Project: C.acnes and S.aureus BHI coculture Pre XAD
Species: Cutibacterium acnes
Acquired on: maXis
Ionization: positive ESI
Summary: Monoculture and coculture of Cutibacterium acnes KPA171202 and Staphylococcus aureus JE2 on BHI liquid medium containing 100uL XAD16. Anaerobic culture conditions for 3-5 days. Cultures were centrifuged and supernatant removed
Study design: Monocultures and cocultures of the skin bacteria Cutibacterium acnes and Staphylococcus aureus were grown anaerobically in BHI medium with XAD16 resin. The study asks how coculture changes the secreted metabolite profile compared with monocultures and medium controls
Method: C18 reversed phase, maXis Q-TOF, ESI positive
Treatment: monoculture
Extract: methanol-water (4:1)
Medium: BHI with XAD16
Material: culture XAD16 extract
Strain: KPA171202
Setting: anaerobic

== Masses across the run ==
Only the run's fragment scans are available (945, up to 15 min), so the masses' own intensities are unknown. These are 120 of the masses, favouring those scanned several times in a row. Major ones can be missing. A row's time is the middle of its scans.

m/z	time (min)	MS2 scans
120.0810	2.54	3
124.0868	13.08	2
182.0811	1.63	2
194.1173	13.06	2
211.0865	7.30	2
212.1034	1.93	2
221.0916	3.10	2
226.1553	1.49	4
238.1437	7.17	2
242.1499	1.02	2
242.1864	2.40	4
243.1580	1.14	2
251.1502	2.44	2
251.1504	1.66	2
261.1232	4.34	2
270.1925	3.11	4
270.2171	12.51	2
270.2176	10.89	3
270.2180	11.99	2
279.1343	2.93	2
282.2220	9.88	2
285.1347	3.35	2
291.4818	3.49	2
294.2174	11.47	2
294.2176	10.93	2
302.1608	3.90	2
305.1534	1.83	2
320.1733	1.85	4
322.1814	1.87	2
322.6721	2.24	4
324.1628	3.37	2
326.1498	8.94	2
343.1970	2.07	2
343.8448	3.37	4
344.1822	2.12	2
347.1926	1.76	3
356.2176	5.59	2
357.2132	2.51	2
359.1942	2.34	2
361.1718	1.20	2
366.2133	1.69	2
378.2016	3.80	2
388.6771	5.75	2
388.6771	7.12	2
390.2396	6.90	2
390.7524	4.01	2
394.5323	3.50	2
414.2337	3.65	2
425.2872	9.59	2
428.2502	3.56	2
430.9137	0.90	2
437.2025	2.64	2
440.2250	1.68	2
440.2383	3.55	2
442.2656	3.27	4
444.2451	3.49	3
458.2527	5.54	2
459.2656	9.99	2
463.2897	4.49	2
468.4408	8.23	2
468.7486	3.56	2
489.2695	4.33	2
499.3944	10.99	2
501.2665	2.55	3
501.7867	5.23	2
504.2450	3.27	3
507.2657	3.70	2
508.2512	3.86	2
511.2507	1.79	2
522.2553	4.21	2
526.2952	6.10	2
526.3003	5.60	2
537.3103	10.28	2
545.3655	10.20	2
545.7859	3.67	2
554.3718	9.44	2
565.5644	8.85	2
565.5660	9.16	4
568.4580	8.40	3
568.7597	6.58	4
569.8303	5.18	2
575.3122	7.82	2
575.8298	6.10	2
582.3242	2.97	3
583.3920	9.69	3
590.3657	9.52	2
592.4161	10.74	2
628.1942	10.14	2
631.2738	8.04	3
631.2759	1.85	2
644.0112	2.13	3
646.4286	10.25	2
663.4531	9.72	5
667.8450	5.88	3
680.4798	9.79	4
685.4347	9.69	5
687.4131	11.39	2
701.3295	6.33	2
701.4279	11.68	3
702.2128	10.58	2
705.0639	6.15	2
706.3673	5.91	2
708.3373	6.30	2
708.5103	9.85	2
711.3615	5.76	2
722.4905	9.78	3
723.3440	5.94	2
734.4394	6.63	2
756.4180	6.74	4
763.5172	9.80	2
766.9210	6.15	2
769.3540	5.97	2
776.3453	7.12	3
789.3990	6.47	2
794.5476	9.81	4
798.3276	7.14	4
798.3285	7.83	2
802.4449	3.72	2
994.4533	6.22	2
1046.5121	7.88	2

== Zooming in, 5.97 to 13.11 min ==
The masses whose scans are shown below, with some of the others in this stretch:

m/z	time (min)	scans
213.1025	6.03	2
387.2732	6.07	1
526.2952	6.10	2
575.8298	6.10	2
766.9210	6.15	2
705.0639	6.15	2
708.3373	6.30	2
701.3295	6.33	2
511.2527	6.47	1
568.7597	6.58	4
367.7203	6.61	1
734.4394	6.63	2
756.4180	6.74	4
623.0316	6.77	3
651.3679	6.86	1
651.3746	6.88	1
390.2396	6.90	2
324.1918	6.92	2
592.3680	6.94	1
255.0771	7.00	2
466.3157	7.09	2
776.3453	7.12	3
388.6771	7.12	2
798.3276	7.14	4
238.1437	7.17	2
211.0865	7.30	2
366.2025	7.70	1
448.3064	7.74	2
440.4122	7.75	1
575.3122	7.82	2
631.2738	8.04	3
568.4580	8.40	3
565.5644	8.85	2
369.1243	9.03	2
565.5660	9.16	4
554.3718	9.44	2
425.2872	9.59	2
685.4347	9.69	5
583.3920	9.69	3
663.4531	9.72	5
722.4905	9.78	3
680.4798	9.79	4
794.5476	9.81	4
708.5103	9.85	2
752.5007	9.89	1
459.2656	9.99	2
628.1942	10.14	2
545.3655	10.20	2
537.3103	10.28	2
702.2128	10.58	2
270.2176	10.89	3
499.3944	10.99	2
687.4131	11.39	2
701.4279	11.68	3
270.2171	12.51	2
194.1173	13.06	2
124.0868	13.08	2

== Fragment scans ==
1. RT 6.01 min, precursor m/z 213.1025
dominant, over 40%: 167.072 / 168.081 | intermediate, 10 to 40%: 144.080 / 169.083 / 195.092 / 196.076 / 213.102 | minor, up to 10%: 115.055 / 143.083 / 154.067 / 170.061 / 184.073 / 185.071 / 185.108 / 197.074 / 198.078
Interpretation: Ion C13H13N2O+, likely [M+H]+ of C13H12N2O; structure open. Confidence 0.96.
Peak formulas, by exact mass:
144.080 C10H10N+ loss of C3H3NO
167.072 C12H9N+•
168.081 C12H10N+ loss of CH3NO
170.061 C11H8NO+ loss of C2H5N
185.071 C11H9N2O+ loss of C2H4
185.108 C12H13N2+ loss of CO
195.092 C13H11N2+ loss of H2O
196.076 C13H10NO+ loss of NH3
213.102 precursor

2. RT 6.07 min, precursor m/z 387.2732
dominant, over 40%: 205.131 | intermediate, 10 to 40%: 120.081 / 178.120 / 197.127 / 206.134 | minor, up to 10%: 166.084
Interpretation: Ion formula C20H36N4NaO2+; adduct and structure open. Confidence 0.98.
Peak formulas, by exact mass:
120.081 C8H10N+
166.084 C7H13NNaO2+
178.120 C9H17NNaO+
197.127 C8H18N2NaO2+
205.131 C10H18N2NaO+

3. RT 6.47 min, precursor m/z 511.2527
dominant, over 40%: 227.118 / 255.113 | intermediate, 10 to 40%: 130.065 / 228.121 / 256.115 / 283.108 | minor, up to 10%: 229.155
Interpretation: Ion C27H35N4O6+, likely [M+H]+ of C27H34N4O6; structure open. Confidence 0.96.
Peak formulas, by exact mass:
130.065 C9H8N+
227.118 C14H15N2O+
229.155 C11H21N2O3+
255.113 C15H15N2O2+
283.108 C16H15N2O3+

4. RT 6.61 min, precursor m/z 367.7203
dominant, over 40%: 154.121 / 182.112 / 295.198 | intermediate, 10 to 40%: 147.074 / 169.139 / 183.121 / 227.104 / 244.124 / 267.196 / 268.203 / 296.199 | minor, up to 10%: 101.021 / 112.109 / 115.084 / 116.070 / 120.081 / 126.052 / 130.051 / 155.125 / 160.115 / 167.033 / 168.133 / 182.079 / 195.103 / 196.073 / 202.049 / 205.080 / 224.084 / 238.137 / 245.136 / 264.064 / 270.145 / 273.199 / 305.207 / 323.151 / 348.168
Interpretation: By mass alone: 130.051 C5H8NO3+, 116.070 C5H10NO2+. No formula scored well. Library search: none.

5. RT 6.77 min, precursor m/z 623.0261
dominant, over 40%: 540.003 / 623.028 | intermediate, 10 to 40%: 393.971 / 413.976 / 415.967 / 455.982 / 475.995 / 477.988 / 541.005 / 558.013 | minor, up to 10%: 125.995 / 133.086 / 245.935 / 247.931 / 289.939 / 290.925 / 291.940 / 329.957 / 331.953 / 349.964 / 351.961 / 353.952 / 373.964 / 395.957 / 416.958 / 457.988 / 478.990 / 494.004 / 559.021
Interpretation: Reads as inorganic or metal-containing ion. Confidence 0.80.

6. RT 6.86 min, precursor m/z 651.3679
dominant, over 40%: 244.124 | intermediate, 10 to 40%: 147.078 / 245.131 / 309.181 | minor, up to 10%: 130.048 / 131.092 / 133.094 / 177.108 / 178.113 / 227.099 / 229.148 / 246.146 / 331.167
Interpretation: Ion formula C31H51N6O9+; adduct and structure open. Confidence 0.95.
Peak formulas, by exact mass:
131.092 C4H11N4O+
227.099 C5H15N4O6+
244.124 C19H16+•
245.131 C19H17+

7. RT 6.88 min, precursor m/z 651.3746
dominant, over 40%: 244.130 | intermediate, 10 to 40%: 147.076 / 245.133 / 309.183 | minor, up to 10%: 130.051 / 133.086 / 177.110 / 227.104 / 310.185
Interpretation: Ion formula C31H51N6O9+; adduct and structure open. Confidence 0.95.
Peak formulas, by exact mass:
147.076 C5H11N2O3+
244.130 C10H18N3O4+
309.183 C17H21N6+

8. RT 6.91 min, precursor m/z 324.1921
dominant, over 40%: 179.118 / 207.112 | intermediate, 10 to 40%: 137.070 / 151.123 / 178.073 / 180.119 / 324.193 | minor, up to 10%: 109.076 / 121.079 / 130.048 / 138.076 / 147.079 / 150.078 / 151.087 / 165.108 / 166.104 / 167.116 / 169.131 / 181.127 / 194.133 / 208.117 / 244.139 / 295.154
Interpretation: Ion C16H26N3O4+, likely [M+H]+ of C16H25N3O4; structure open. Confidence 0.95. Class: Carboxylic acids and derivatives.
Peak formulas, by exact mass:
109.076 C6H9N2+
137.070 C7H9N2O+
151.087 C8H11N2O+
151.123 C9H15N2+
178.073 C9H10N2O2+•
179.118 C10H15N2O+
207.112 C11H15N2O2+
324.193 precursor

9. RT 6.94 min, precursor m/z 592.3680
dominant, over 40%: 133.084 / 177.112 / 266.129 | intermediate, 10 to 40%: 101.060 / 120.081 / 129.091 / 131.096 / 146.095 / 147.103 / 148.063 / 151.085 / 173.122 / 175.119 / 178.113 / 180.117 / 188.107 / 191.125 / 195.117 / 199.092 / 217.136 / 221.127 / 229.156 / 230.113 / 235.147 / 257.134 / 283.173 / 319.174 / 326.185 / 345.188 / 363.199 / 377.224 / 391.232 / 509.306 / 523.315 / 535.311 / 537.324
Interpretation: Best ion formula, uncertain: C29H54NO11+. The call may need more than this one scan.

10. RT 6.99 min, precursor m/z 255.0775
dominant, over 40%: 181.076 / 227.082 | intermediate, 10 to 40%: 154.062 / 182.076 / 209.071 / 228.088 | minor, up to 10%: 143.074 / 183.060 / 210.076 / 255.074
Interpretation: Ion C14H11N2O3+, likely [M+H]+ of C14H10N2O3; structure open. Confidence 0.99.
Candidates for C14H10N2O3 [M+H]+, with the chance of each:
15% 9H-Pyrido(3,4-b)indole-3-carboxylic acid, 1-acetyl-, CC(=O)c1nc(C(=O)O)cc2c1[nH]c1ccccc12
10% O=C(O)c1cc2c([nH]c3ccccc32)c(C=CO)n1 (in silico)
75% other
Peak formulas, by exact mass:
181.076 C12H9N2+ loss of C2H2O3
209.071 C13H9N2O+ loss of CH2O2
227.082 C13H11N2O2+ loss of CO
255.074 precursor

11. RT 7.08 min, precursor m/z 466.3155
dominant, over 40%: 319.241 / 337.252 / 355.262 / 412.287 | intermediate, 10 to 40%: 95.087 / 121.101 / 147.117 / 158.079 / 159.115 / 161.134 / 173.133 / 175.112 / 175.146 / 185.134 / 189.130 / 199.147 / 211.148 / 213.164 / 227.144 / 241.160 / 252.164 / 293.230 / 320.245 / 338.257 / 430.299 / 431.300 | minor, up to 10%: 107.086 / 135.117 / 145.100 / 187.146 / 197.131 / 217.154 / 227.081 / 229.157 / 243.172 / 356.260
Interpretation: Level 2: glycohyocholic acid | C26H43NO6 | [M+H]+ | CC(CCC(=O)NCC(=O)O)C1CCC2C3C(O)C(O)C4CC(O)CCC4(C)C3CCC12C. Belongs to Lipids and lipid-like molecules > Steroids and steroid derivatives.
Peak formulas, by exact mass:
121.101 C9H13+
135.117 C10H15+
147.117 C11H15+
173.133 C13H17+
175.112 C12H15O+
199.147 C15H19+
211.148 C16H19+
213.164 C16H21+
227.144 C16H19O+
241.160 C17H21O+
319.241 C24H31+
337.252 C24H33O+
355.262 C24H35O2+
356.260 C23H34NO2+
412.287 C26H38NO3+ loss of 3 H2O

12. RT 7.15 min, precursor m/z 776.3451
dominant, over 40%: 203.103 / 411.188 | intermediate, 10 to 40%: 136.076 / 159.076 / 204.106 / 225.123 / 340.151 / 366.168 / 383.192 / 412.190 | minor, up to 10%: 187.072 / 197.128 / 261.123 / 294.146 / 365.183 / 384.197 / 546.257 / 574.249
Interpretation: Ion C35H50N7O13+, likely [M+H]+ of C35H49N7O13; structure open. Confidence 0.95. Class: Polypeptides.
Candidates for C35H49N7O13 [M+H]+, with the chance of each:
10% CC(C)CC(NC(=O)C1CCC(=O)N1)C(=O)NC(CC(=O)O)C(=O)NC(C)C(=O)NC(Cc1ccc(O)cc1)C(=O)N1CCCC1C(=O)NC(CO)C(=O)O (in silico)
90% other
Peak formulas, by exact mass:
136.076 C8H10NO+
159.076 C6H11N2O3+
197.128 C10H17N2O2+
225.123 C11H17N2O3+
261.123 C14H17N2O3+

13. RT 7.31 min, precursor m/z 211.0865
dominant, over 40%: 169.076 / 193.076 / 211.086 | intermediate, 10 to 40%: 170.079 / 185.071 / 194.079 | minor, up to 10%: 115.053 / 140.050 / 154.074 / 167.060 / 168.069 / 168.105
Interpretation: 1-acetyl beta carboline, CC(=O)c1nccc2c1[nH]c1ccccc12; C13H10N2O, [M+H]+. No standard was run. Confidence 0.93. Class: Harmala alkaloids.
Candidates for C13H10N2O [M+H]+, with the chance of each:
93% 1-acetyl beta carboline, CC(=O)c1nccc2c1[nH]c1ccccc12
7% other
Peak formulas, by exact mass:
140.050 C10H6N+ loss of C3H5NO
167.060 C11H7N2+ loss of C2H4O
169.076 C11H9N2+ loss of C2H2O
185.071 C11H9N2O+ loss of C2H2
193.076 C13H9N2+ loss of H2O
211.086 precursor

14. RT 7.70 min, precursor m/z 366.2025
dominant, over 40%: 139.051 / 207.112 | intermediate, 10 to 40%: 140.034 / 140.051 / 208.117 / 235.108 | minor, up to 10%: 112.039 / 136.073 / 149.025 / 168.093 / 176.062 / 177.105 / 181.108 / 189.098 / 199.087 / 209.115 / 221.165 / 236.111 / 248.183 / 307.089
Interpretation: Ion C18H28N3O5+, likely [M+H]+ of C18H27N3O5; structure open. Confidence 0.92. Class: Carboxylic acids and derivatives.
Peak formulas, by exact mass:
112.039 C5H6NO2+
139.051 C6H7N2O2+
140.034 C6H6NO3+
199.087 C12H11N2O+
207.112 C11H15N2O2+
221.165 C13H21N2O+
235.108 C12H15N2O3+

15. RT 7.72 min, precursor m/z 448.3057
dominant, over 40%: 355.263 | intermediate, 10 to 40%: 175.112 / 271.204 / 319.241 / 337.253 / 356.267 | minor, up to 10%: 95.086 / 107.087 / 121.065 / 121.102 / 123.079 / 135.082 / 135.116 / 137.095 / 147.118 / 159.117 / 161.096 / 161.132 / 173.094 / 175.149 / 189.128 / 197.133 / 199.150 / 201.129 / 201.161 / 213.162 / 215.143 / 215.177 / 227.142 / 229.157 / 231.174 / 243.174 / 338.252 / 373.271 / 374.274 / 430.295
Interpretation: Ion formula C26H42NO5+; adduct and structure open. Confidence 1.00. Class: Steroids and steroid derivatives.
Peak formulas, by exact mass:
95.086 C7H11+
121.065 C8H9O+
135.116 C10H15+
159.117 C12H15+
161.096 C11H13O+
161.132 C12H17+
175.112 C12H15O+
175.149 C13H19+
189.128 C13H17O+
215.143 C15H19O+
227.142 C16H19O+
231.174 C16H23O+
243.174 C17H23O+
319.241 C24H31+
337.253 C24H33O+
355.263 C24H35O2+ loss of C2H7NO3
430.295 C26H40NO4+ loss of H2O

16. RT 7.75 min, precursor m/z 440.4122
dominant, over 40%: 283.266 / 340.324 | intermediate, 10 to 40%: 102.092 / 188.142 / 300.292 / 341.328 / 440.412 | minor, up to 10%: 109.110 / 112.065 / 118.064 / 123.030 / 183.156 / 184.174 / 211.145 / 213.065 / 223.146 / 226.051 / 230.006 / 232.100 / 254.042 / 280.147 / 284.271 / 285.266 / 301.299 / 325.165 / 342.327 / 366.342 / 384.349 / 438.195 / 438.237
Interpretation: Best ion formula, uncertain: C27H54NO3+. A better scan would help confirm this.

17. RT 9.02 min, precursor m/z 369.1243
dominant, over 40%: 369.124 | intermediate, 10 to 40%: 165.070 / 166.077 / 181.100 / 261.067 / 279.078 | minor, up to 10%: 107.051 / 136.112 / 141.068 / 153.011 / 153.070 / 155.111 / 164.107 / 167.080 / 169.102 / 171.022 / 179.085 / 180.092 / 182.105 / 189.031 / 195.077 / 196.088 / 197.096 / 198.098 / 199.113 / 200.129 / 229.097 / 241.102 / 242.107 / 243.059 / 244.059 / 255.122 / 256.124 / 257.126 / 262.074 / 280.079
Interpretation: Ion formula C21H22O4P+; adduct and structure open. Confidence 1.00. Class: Organic phosphoric acids and derivatives.
Peak formulas, by exact mass:
153.070 C12H9+
165.070 C13H9+
166.077 C13H10+•
169.102 C13H13+
179.085 C14H11+
181.100 C14H13+
189.031 C7H10O4P+
197.096 C14H13O+
241.102 C19H13+
256.124 C20H16+•
261.067 C14H14O3P+
262.074 C14H15O3P+•
279.078 C14H16O4P+ loss of C7H6
369.124 precursor

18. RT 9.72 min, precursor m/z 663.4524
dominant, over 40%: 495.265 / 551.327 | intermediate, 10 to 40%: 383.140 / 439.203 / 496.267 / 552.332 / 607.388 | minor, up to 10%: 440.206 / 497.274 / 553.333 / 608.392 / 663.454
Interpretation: [M+H]+ of Tris(2,4-di-tert-butylphenyl)phosphate (C42H63O4P); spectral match. CC(C)(C)c1ccc(OP(=O)(Oc2ccc(C(C)(C)C)cc2C(C)(C)C)Oc2ccc(C(C)(C)C)cc2C(C)(C)C)c(C(C)(C)C)c1. Class: Organic acids and derivatives > Organic phosphoric acids and derivatives.
Peak formulas, by exact mass:
383.140 C22H24O4P+
439.203 C26H32O4P+
495.265 C30H40O4P+
551.327 C34H48O4P+
607.388 C38H56O4P+ loss of C4H8
663.454 precursor

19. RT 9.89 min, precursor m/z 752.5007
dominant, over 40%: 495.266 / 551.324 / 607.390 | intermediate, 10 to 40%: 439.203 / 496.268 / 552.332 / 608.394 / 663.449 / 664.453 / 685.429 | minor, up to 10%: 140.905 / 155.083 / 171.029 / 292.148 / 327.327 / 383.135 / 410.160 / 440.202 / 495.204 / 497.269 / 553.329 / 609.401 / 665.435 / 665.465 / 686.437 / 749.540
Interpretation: Ranked ion formulas (unconfirmed): C45H71NO6P+ 0.09. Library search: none.

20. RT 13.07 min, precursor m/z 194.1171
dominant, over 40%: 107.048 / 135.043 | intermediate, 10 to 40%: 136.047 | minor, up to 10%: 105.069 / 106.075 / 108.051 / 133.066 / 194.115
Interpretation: Ion formula C11H16NO2+; adduct and structure open. Confidence 1.00.
Candidates, with the chance of each:
14% (4-carboxyphenyl)methyl-trimethylazanium, C[N+](C)(C)Cc1ccc(C(=O)O)cc1 as [M]+
3% 2-phenyl-2-(trimethylazaniumyl)acetate, C[N+](C)(C)C(C(=O)[O-])c1ccccc1 as [M+H]+
3% C[N+](C)(C)CC(=O)c1ccc(O)cc1 as [M]+ (in silico)
80% other
Peak formulas, by exact mass:
105.069 C8H9+ loss of C3H7NO2
107.048 C7H7O+ loss of C4H9NO
135.043 C8H7O2+ loss of C3H9N

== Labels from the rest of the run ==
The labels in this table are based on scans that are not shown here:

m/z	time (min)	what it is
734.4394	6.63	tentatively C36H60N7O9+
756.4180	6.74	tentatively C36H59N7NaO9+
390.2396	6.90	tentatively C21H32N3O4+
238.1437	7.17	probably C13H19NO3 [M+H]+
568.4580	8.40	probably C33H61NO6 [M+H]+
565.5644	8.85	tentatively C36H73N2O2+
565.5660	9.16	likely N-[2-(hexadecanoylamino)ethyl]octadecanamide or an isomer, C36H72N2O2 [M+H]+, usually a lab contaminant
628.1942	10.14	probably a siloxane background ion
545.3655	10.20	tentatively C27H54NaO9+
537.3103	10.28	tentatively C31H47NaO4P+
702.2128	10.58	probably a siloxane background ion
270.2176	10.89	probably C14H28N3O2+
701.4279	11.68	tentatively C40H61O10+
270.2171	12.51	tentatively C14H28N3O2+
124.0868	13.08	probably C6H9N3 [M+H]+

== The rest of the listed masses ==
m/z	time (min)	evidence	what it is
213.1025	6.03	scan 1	probably C13H12N2O [M+H]+
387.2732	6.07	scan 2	C20H36N4NaO2+
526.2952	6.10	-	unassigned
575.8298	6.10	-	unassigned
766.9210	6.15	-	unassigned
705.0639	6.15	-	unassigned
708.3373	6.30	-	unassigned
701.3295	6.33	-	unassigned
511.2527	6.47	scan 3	probably C27H34N4O6 [M+H]+
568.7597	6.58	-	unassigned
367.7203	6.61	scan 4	unassigned
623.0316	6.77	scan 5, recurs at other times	probably an inorganic or metal-containing ion (perhaps background, or a peak's tail)
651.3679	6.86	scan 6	C31H51N6O9+
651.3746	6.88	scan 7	C31H51N6O9+
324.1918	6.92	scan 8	probably C16H25N3O4 [M+H]+
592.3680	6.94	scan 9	tentatively C29H54NO11+
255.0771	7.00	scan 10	probably C14H10N2O3 [M+H]+
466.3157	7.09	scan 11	putatively glycohyocholic acid, C26H43NO6 [M+H]+
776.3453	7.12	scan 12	probably C35H49N7O13 [M+H]+
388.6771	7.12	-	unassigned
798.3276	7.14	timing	probably [M+Na]+ of the molecule that gives 776.3453 (C35H49N7O13)
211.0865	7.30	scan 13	1-acetyl beta carboline, C13H10N2O [M+H]+
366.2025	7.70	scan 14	probably C18H27N3O5 [M+H]+
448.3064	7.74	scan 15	C26H42NO5+
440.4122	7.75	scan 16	tentatively C27H54NO3+
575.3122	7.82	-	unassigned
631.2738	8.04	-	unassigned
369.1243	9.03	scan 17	C21H22O4P+
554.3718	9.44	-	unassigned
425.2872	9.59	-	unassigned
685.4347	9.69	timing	probably [M+Na]+ of the molecule that gives 663.4531 (putatively Tris(2,4-di-tert-butylphenyl)phosphate), usually a lab contaminant
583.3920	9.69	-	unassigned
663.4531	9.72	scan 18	putatively Tris(2,4-di-tert-butylphenyl)phosphate, C42H63O4P [M+H]+, usually a lab contaminant
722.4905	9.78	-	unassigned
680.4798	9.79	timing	probably [M+NH4]+ of the molecule that gives 663.4531 (putatively Tris(2,4-di-tert-butylphenyl)phosphate), usually a lab contaminant
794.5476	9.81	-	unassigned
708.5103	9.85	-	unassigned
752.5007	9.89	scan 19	unassigned
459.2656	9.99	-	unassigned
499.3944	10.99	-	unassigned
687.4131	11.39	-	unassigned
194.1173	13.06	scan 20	C11H16NO2+

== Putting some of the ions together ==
- At 7.12 min, 2 masses probably come from one molecule, C35H49N7O13: 776.3453 [M+H]+ and 798.3276 [M+Na]+.
- At 9.72 min, 3 masses probably come from one molecule, putatively Tris(2,4-di-tert-butylphenyl)phosphate (C42H63O4P), usually a lab contaminant: 663.4531 [M+H]+, 685.4347 [M+Na]+ and 680.4798 [M+NH4]+.